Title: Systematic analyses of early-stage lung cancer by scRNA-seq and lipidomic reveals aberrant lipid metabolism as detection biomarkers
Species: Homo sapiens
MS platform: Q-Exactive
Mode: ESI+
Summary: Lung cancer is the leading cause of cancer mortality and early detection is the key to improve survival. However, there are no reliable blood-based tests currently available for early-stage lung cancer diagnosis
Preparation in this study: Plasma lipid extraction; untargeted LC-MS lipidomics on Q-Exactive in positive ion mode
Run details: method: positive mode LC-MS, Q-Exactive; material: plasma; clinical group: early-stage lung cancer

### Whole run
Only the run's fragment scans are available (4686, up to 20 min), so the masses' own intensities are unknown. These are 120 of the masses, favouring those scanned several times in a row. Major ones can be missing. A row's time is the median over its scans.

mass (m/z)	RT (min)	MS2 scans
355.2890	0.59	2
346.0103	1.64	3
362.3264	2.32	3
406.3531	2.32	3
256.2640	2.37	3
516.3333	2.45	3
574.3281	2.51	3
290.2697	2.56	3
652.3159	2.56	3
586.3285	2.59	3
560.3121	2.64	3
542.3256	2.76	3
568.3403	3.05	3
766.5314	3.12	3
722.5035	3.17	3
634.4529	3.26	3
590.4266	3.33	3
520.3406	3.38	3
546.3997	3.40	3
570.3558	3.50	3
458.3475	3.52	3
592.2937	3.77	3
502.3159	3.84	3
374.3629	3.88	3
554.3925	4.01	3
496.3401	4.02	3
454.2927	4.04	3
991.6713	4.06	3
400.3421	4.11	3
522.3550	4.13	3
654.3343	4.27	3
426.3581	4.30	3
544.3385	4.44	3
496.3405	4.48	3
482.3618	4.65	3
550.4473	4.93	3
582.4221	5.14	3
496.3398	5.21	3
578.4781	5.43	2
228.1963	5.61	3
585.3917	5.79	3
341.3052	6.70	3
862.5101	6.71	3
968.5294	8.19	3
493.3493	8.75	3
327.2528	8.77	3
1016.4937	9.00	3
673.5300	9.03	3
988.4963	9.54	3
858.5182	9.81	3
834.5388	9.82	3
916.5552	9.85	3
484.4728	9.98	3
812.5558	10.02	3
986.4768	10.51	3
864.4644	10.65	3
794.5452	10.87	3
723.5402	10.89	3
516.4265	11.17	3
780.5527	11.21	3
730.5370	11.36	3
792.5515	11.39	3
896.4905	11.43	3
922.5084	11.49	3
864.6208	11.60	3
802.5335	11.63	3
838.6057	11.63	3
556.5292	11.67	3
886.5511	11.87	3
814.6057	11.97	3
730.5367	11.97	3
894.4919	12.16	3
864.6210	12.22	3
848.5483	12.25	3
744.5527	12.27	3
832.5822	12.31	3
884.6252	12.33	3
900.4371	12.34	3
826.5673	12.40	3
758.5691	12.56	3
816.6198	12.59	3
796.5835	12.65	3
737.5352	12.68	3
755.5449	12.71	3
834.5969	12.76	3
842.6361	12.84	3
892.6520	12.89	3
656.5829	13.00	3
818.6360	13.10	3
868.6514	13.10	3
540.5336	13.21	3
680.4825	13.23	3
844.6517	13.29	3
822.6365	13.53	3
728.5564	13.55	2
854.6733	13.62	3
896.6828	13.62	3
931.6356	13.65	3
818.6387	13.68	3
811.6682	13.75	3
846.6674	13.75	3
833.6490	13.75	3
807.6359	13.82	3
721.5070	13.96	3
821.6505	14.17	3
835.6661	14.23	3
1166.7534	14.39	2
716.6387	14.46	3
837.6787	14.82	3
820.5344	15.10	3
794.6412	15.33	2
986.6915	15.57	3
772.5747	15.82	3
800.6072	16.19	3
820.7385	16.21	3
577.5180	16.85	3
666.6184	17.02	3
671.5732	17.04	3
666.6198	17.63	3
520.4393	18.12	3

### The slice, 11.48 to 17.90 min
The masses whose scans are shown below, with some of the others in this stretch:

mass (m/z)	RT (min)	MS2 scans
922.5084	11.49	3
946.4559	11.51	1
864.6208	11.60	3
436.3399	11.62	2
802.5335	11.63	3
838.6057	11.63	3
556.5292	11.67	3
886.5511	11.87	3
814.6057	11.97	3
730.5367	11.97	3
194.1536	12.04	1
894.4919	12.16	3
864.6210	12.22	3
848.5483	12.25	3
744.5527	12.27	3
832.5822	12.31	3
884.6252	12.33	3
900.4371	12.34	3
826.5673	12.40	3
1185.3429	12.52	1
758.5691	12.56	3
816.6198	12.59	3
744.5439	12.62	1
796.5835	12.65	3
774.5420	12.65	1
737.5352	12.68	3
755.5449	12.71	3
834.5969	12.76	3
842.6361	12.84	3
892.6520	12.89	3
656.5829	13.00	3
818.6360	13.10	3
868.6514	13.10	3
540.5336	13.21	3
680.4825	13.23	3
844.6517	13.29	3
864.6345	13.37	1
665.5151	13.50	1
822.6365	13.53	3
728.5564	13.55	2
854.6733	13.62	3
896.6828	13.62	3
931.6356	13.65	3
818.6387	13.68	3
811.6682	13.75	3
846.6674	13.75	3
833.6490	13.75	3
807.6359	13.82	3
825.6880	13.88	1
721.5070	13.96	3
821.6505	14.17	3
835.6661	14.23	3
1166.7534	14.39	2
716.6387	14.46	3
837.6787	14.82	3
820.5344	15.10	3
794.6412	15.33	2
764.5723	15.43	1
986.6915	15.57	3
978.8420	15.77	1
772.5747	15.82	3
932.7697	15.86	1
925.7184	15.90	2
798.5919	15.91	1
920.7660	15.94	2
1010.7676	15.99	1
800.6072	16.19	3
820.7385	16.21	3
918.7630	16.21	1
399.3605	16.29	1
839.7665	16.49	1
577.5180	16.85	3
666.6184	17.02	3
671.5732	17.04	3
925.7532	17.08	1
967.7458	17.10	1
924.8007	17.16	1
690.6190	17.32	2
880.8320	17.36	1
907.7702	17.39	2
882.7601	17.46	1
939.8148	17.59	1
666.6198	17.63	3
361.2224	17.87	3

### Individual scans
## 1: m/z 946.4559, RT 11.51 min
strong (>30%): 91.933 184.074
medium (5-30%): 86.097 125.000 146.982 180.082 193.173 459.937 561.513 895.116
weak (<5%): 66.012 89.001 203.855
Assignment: Tentatively CCCCCCCCCCCCCCCCCC(=O)OCC(COP(=O)([O-])OCC[N+](C)(C)C)OC(=O)CCCCCCCC(Br)C(Br)CCCCCCCC or a related isomer (C44H86Br2NO8P, [M+H]+). Estimated probability 0.65.
Annotated peaks:
  86.097 C5H12N+
  125.000 C2H6O4P+
  146.982 C5H8Br+
  180.082 C13H10N+
  184.074 C5H15NO4P+

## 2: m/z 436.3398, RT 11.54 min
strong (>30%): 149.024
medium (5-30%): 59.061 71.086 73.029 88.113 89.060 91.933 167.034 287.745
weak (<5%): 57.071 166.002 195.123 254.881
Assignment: Ion C26H46NO4+, likely [M+NH4]+ of C26H42O4; structure open. Estimated probability 0.83. Likely class: Benzene and substituted derivatives.
Annotated peaks:
  57.071 C4H9+
  71.086 C5H11+
  73.029 C3H5O2+
  149.024 C8H5O3+
  167.034 C8H7O4+

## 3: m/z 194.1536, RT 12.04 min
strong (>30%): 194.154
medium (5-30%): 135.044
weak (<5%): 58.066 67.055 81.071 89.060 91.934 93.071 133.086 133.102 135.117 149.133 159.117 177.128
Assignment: Ion C12H20NO+, likely [M+H]+ of C12H19NO; structure open. Estimated probability 0.73.
Annotated peaks:
  58.066 C3H8N+
  67.055 C5H7+
  81.071 C6H9+
  93.071 C7H9+
  133.102 C10H13+ loss of C2H7NO
  135.117 C10H15+ loss of C2H5NO
  149.133 C11H17+ loss of CH3NO
  159.117 C12H15+ loss of H2O + NH3
  177.128 C12H17O+ loss of NH3
  194.154 C12H20NO+ precursor

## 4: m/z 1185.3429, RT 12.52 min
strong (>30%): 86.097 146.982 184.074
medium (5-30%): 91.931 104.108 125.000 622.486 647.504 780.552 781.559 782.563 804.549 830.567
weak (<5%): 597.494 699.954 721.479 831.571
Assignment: By mass alone: 104.108 C5H14NO+, 86.097 C5H12N+.

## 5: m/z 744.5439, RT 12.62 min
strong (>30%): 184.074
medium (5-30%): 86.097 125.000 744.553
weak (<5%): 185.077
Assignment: Ion formula probably C41H77NO8P+. The selected precursor is its M+2 isotope peak. Estimated probability 0.58.

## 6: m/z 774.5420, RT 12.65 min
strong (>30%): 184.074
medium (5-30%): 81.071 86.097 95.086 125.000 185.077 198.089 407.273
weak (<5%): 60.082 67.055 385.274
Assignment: Ion formula probably C45H77NO7P+. Estimated probability 0.90. Likely class: Glycerophospholipids. A better scan would help confirm this.
Annotated peaks:
  60.082 C3H10N+
  67.055 C5H7+
  81.071 C6H9+
  86.097 C5H12N+
  95.086 C7H11+
  125.000 C2H6O4P+
  184.074 C5H15NO4P+
  198.089 C6H17NO4P+

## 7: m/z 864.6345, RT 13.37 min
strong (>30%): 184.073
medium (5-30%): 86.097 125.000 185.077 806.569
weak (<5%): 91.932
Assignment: A weak lead: PC 42:6, C50H88NO8P, [M+H]+. The selected precursor is its M+2 isotope peak. Estimated probability 0.59.

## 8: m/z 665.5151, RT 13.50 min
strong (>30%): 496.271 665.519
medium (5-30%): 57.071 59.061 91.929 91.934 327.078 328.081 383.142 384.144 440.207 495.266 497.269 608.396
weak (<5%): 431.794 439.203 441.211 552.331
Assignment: Ion formula probably C41H70NaO5+. This ion alone may not settle the call. Some main peaks are unassigned, so the spectrum may be mixed.

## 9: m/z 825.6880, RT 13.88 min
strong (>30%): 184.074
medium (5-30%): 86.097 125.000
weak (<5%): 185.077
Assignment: Ion formula probably C48H94N2O6P+. A better scan would help confirm this. Estimated probability 0.81.
Annotated peaks:
  86.097 C5H12N+
  125.000 C2H6O4P+
  184.074 C5H15NO4P+

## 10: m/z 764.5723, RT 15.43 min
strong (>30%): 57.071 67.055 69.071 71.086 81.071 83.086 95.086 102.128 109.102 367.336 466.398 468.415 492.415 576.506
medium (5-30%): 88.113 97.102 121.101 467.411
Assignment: By mass alone: 121.101 C9H13+, 109.102 C8H13+, 102.128 C6H16N+, 97.102 C7H13+, 95.086 C7H11+, 88.113 C5H14N+, 83.086 C6H11+, 81.071 C6H9+, 71.086 C5H11+, 69.071 C5H9+, 67.055 C5H7+, 57.071 C4H9+.

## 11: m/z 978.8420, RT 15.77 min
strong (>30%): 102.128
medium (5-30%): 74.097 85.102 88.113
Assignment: Ion formula probably C63H112NO6+. Estimated probability 0.84.
Annotated peaks:
  85.102 C6H13+

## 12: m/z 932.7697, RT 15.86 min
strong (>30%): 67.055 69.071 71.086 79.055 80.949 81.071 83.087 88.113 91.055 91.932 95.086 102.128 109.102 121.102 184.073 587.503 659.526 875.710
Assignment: By mass alone: 121.102 C9H13+, 109.102 C8H13+, 102.128 C6H16N+, 95.086 C7H11+, 91.055 C7H7+, 88.113 C5H14N+, 83.087 C6H11+, 81.071 C6H9+, 79.055 C6H7+, 71.086 C5H11+, 69.071 C5H9+, 67.055 C5H7+.

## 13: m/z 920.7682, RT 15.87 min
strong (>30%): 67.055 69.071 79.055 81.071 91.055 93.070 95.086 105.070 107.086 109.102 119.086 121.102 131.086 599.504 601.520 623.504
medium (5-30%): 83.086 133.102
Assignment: triacylglycerol; TG 56:8; C59H98O6; [M+NH4]+.
Annotated peaks:
  67.055 C5H7+
  69.071 C5H9+
  79.055 C6H7+
  81.071 C6H9+
  83.086 C6H11+
  91.055 C7H7+
  93.070 C7H9+
  95.086 C7H11+
  105.070 C8H9+
  107.086 C8H11+
  109.102 C8H13+
  119.086 C9H11+
  121.102 C9H13+
  131.086 C10H11+
  133.102 C10H13+
  599.504 C39H67O4+
  601.520 C39H69O4+
  623.504 C41H67O4+

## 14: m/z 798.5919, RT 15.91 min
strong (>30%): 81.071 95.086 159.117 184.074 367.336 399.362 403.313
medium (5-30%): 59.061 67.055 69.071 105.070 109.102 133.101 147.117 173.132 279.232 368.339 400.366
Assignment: By mass alone: 109.102 C8H13+, 105.070 C8H9+, 95.086 C7H11+, 81.071 C6H9+, 69.071 C5H9+, 67.055 C5H7+, 59.061 C2H7N2+.

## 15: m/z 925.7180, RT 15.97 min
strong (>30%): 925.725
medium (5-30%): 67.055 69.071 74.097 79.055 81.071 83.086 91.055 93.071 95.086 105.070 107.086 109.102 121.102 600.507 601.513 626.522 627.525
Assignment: Appears at about the same time as scan 13, and the two masses fit one molecule, C59H98O6, as [M+NH4]+ there and [M+Na]+ here. The ion is then C59H98NaO6+.
Annotated peaks:
  67.055 C5H7+
  69.071 C5H9+
  79.055 C6H7+
  81.071 C6H9+
  83.086 C6H11+
  91.055 C7H7+
  93.071 C7H9+
  95.086 C7H11+
  105.070 C8H9+
  107.086 C8H11+
  109.102 C8H13+
  121.102 C9H13+
  925.725 C59H98NaO6+ precursor

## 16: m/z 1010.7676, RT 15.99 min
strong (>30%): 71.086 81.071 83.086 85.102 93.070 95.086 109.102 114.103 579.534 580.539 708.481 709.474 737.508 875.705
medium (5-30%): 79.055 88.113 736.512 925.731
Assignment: By mass alone: 109.102 C8H13+, 95.086 C7H11+, 93.070 C7H9+, 88.113 C5H14N+, 85.102 C6H13+, 83.086 C6H11+, 81.071 C6H9+, 79.055 C6H7+, 71.086 C5H11+.

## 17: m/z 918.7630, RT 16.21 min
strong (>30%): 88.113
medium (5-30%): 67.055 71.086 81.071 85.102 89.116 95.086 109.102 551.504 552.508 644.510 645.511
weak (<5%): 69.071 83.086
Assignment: By mass alone: 109.102 C8H13+, 95.086 C7H11+, 88.113 C5H14N+, 85.102 C6H13+, 81.071 C6H9+, 71.086 C5H11+, 67.055 C5H7+.

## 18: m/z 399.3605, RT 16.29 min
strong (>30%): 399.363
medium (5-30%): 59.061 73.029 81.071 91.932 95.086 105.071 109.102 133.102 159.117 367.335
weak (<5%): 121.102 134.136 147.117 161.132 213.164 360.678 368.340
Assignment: Composition C28H47O+; not identified further. Estimated probability 0.99.
Structure candidates for C28H46O [M+H]+, most likely first:
  COC1CCC2(C)C(=CC=C3C2CCC2(C)C3CCC2C(C)CCCC(C)C)C1, p=0.25
  C=C1CCC(OC)CC1=CC=C1CCCC2(C)C1CCC2C(C)CCCC(C)C, p=0.06
  COC1CC2C3CCC(C(C)CC=CC(C)C)C3(C)CCC2C2(C)CCC3CC312, p=0.04
  other, p=0.65
Annotated peaks:
  81.071 C6H9+
  95.086 C7H11+
  105.071 C8H9+
  109.102 C8H13+
  121.102 C9H13+
  133.102 C10H13+
  147.117 C11H15+
  159.117 C12H15+
  161.132 C12H17+
  213.164 C16H21+
  367.335 C27H43+ loss of CH4O
  399.363 C28H47O+ precursor

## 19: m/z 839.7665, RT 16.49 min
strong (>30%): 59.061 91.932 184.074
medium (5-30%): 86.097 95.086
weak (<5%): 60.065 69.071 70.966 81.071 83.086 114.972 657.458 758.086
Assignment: By mass alone: 95.086 C7H11+, 86.097 C5H12N+, 59.061 C2H7N2+.

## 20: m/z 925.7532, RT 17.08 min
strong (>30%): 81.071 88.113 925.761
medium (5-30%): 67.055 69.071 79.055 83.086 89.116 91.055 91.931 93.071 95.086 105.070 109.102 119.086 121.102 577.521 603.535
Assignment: Composition C57H106KO6+; not identified further. Estimated probability 0.97. Likely class: Glycerolipids. This ion alone may not settle the call.
Annotated peaks:
  67.055 C5H7+
  69.071 C5H9+
  79.055 C6H7+
  81.071 C6H9+
  83.086 C6H11+
  91.055 C7H7+
  93.071 C7H9+
  95.086 C7H11+
  105.070 C8H9+
  109.102 C8H13+
  119.086 C9H11+
  121.102 C9H13+
  577.521 C37H69O4+
  603.535 C39H71O4+
  925.761 C57H106KO6+ precursor

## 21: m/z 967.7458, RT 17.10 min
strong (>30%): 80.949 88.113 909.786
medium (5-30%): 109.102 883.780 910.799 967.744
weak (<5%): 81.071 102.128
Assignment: By mass alone: 109.102 C8H13+, 88.113 C5H14N+.

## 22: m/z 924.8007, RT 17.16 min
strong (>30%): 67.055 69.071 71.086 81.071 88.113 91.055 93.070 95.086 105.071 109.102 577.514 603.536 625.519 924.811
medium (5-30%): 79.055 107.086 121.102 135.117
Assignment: Ion formula probably C58H108NaO6+. The selected precursor is its M+1 isotope peak. Estimated probability 0.75.

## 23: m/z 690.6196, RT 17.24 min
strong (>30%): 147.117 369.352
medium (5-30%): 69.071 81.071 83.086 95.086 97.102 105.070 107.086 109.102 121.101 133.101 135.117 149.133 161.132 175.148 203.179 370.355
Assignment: Ion formula probably C45H81NNaO2+. This ion alone may not settle the call. Estimated probability 0.88.
Annotated peaks:
  69.071 C5H9+
  81.071 C6H9+
  83.086 C6H11+
  95.086 C7H11+
  97.102 C7H13+
  105.070 C8H9+
  107.086 C8H11+
  109.102 C8H13+
  121.101 C9H13+
  133.101 C10H13+
  135.117 C10H15+
  147.117 C11H15+
  149.133 C11H17+
  161.132 C12H17+
  175.148 C13H19+

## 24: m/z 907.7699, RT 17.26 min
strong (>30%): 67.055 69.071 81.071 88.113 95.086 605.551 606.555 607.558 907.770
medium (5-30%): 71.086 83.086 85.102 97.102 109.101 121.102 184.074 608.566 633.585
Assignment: Ion formula probably C57H104NaO6+.
Annotated peaks:
  67.055 C5H7+
  69.071 C5H9+
  71.086 C5H11+
  81.071 C6H9+
  83.086 C6H11+
  85.102 C6H13+
  95.086 C7H11+
  97.102 C7H13+
  109.101 C8H13+
  121.102 C9H13+
  907.770 C57H104NaO6+ precursor

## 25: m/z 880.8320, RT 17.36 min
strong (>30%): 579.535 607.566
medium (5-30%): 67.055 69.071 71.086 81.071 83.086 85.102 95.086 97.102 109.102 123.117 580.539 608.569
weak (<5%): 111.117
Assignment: Lipid: TG 52:0 (C55H106O6, [M+NH4]+).
Annotated peaks:
  67.055 C5H7+
  69.071 C5H9+
  71.086 C5H11+
  81.071 C6H9+
  83.086 C6H11+
  85.102 C6H13+
  95.086 C7H11+
  97.102 C7H13+
  109.102 C8H13+
  111.117 C8H15+
  123.117 C9H15+
  579.535 C37H71O4+
  607.566 C39H75O4+

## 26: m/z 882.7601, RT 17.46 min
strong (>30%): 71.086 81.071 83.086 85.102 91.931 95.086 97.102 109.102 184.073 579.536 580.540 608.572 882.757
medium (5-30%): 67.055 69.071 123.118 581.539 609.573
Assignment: By mass alone: 123.118 C9H15+, 109.102 C8H13+, 97.102 C7H13+, 95.086 C7H11+, 85.102 C6H13+, 83.086 C6H11+, 81.071 C6H9+, 71.086 C5H11+, 69.071 C5H9+, 67.055 C5H7+.

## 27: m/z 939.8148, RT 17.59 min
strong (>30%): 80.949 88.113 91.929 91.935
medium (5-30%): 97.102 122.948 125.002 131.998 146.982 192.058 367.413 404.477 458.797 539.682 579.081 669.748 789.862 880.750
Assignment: Ion formula probably C59H107N2O6+. This ion alone may not settle the call.

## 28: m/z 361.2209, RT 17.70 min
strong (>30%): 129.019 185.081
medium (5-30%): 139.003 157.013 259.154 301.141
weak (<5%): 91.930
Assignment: Likely Tributyl citrate, CCCCOC(=O)CC(O)(CC(=O)OCCCC)C(=O)OCCCC or a close isomer (C18H32O7, [M+H]+). Estimated probability 0.89. Likely class: Carboxylic acids and derivatives.
Structure candidates for C18H32O7 [M+H]+, most likely first:
  Tributyl citrate, CCCCOC(=O)CC(O)(CC(=O)OCCCC)C(=O)OCCCC, p=0.40
  tris(2-methylpropyl) 2-hydroxypropane-1,2,3-tricarboxylate, CC(C)COC(=O)CC(O)(CC(=O)OCC(C)C)C(=O)OCC(C)C, p=0.05
  other, p=0.55
Annotated peaks:
  129.019 C5H5O4+
  157.013 C6H5O5+
  185.081 C9H13O4+
  259.154 C13H23O5+

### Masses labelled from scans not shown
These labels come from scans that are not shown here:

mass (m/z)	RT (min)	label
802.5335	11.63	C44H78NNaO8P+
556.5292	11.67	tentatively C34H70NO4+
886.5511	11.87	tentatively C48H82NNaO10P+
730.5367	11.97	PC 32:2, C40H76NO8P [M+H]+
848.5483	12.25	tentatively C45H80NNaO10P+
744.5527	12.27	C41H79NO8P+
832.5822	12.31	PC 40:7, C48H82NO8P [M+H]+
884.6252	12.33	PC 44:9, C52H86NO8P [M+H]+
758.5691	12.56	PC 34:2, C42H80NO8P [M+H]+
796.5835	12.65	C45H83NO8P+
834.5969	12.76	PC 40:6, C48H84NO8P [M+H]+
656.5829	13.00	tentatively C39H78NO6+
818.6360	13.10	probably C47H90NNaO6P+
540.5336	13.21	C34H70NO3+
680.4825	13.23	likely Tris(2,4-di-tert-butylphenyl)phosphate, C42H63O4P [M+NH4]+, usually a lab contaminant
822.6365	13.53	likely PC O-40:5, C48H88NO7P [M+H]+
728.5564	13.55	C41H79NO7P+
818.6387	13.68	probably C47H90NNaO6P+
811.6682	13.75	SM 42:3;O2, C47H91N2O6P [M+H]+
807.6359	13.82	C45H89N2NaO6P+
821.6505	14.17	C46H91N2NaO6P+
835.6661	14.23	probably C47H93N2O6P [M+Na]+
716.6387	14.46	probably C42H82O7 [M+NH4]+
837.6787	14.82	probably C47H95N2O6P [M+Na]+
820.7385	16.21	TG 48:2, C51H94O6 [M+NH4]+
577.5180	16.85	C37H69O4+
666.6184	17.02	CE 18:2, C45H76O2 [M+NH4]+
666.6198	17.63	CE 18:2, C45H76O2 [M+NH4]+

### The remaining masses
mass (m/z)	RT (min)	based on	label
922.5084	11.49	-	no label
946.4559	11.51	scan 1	tentatively CCCCCCCCCCCCCCCCCC(=O)OCC(COP(=O)([O-])OCC[N+](C)(C)C)OC(=O)CCCCCCCC(Br)C(Br)CCCCCCCC or an isomer, C44H86Br2NO8P [M+H]+
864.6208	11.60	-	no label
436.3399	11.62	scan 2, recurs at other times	probably C26H42O4 [M+NH4]+ (perhaps background, or a peak's tail)
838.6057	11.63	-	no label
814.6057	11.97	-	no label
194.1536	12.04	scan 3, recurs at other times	probably C12H19NO [M+H]+ (perhaps background, or a peak's tail)
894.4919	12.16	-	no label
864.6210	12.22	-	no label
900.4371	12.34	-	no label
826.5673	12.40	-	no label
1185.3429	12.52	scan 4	no label
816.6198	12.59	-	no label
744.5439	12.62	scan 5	perhaps an isotope peak of C41H77NO8P+
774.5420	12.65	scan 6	tentatively C45H77NO7P+
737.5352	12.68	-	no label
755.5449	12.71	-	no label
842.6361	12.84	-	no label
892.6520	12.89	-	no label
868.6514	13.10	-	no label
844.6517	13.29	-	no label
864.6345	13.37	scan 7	perhaps an isotope peak of C50H89NO8P+
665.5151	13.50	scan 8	tentatively C41H70NaO5+ (the spectrum may be mixed)
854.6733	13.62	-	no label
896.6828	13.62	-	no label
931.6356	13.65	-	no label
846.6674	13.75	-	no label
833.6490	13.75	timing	probably [M+Na]+ of the molecule that gives 811.6682 (SM 42:3;O2)
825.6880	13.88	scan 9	tentatively C48H94N2O6P+
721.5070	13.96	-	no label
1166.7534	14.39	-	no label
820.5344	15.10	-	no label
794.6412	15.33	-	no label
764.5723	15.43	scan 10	no label
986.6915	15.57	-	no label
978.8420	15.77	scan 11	tentatively C63H112NO6+
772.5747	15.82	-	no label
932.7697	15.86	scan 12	no label
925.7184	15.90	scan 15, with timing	probably [M+Na]+ of the molecule that gives 920.7660 (TG 56:8)
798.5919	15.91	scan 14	no label
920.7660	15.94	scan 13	TG 56:8, C59H98O6 [M+NH4]+
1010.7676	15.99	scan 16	no label
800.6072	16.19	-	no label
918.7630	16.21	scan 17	no label
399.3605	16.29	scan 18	C28H47O+
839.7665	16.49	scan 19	no label
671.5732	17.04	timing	probably [M+Na]+ of the molecule that gives 666.6184 (CE 18:2)
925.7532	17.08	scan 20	probably C57H106KO6+
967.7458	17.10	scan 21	no label
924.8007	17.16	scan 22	perhaps an isotope peak of C58H108NaO6+
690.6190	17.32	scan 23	tentatively C45H81NNaO2+
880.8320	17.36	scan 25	TG 52:0, C55H106O6 [M+NH4]+
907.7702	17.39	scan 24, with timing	tentatively C57H104NaO6+, though it may just be [M+2Na-H]+ of the molecule that gives 880.8320 (TG 52:0)
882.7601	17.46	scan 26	no label
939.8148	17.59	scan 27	tentatively C59H107N2O6+
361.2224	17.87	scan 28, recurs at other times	likely Tributyl citrate or an isomer, C18H32O7 [M+H]+, usually a lab contaminant (perhaps background, or a peak's tail)

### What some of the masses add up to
- At 13.75 min, 2 masses probably come from one molecule, SM 42:3;O2 (C47H91N2O6P): 811.6682 [M+H]+ and 833.6490 [M+Na]+.
- At 15.94 min, 2 masses probably come from one molecule, TG 56:8 (C59H98O6): 920.7660 [M+NH4]+ and 925.7184 [M+Na]+.
- At 17.02 min, 2 masses probably come from one molecule, CE 18:2 (C45H76O2): 666.6184 [M+NH4]+ and 671.5732 [M+Na]+.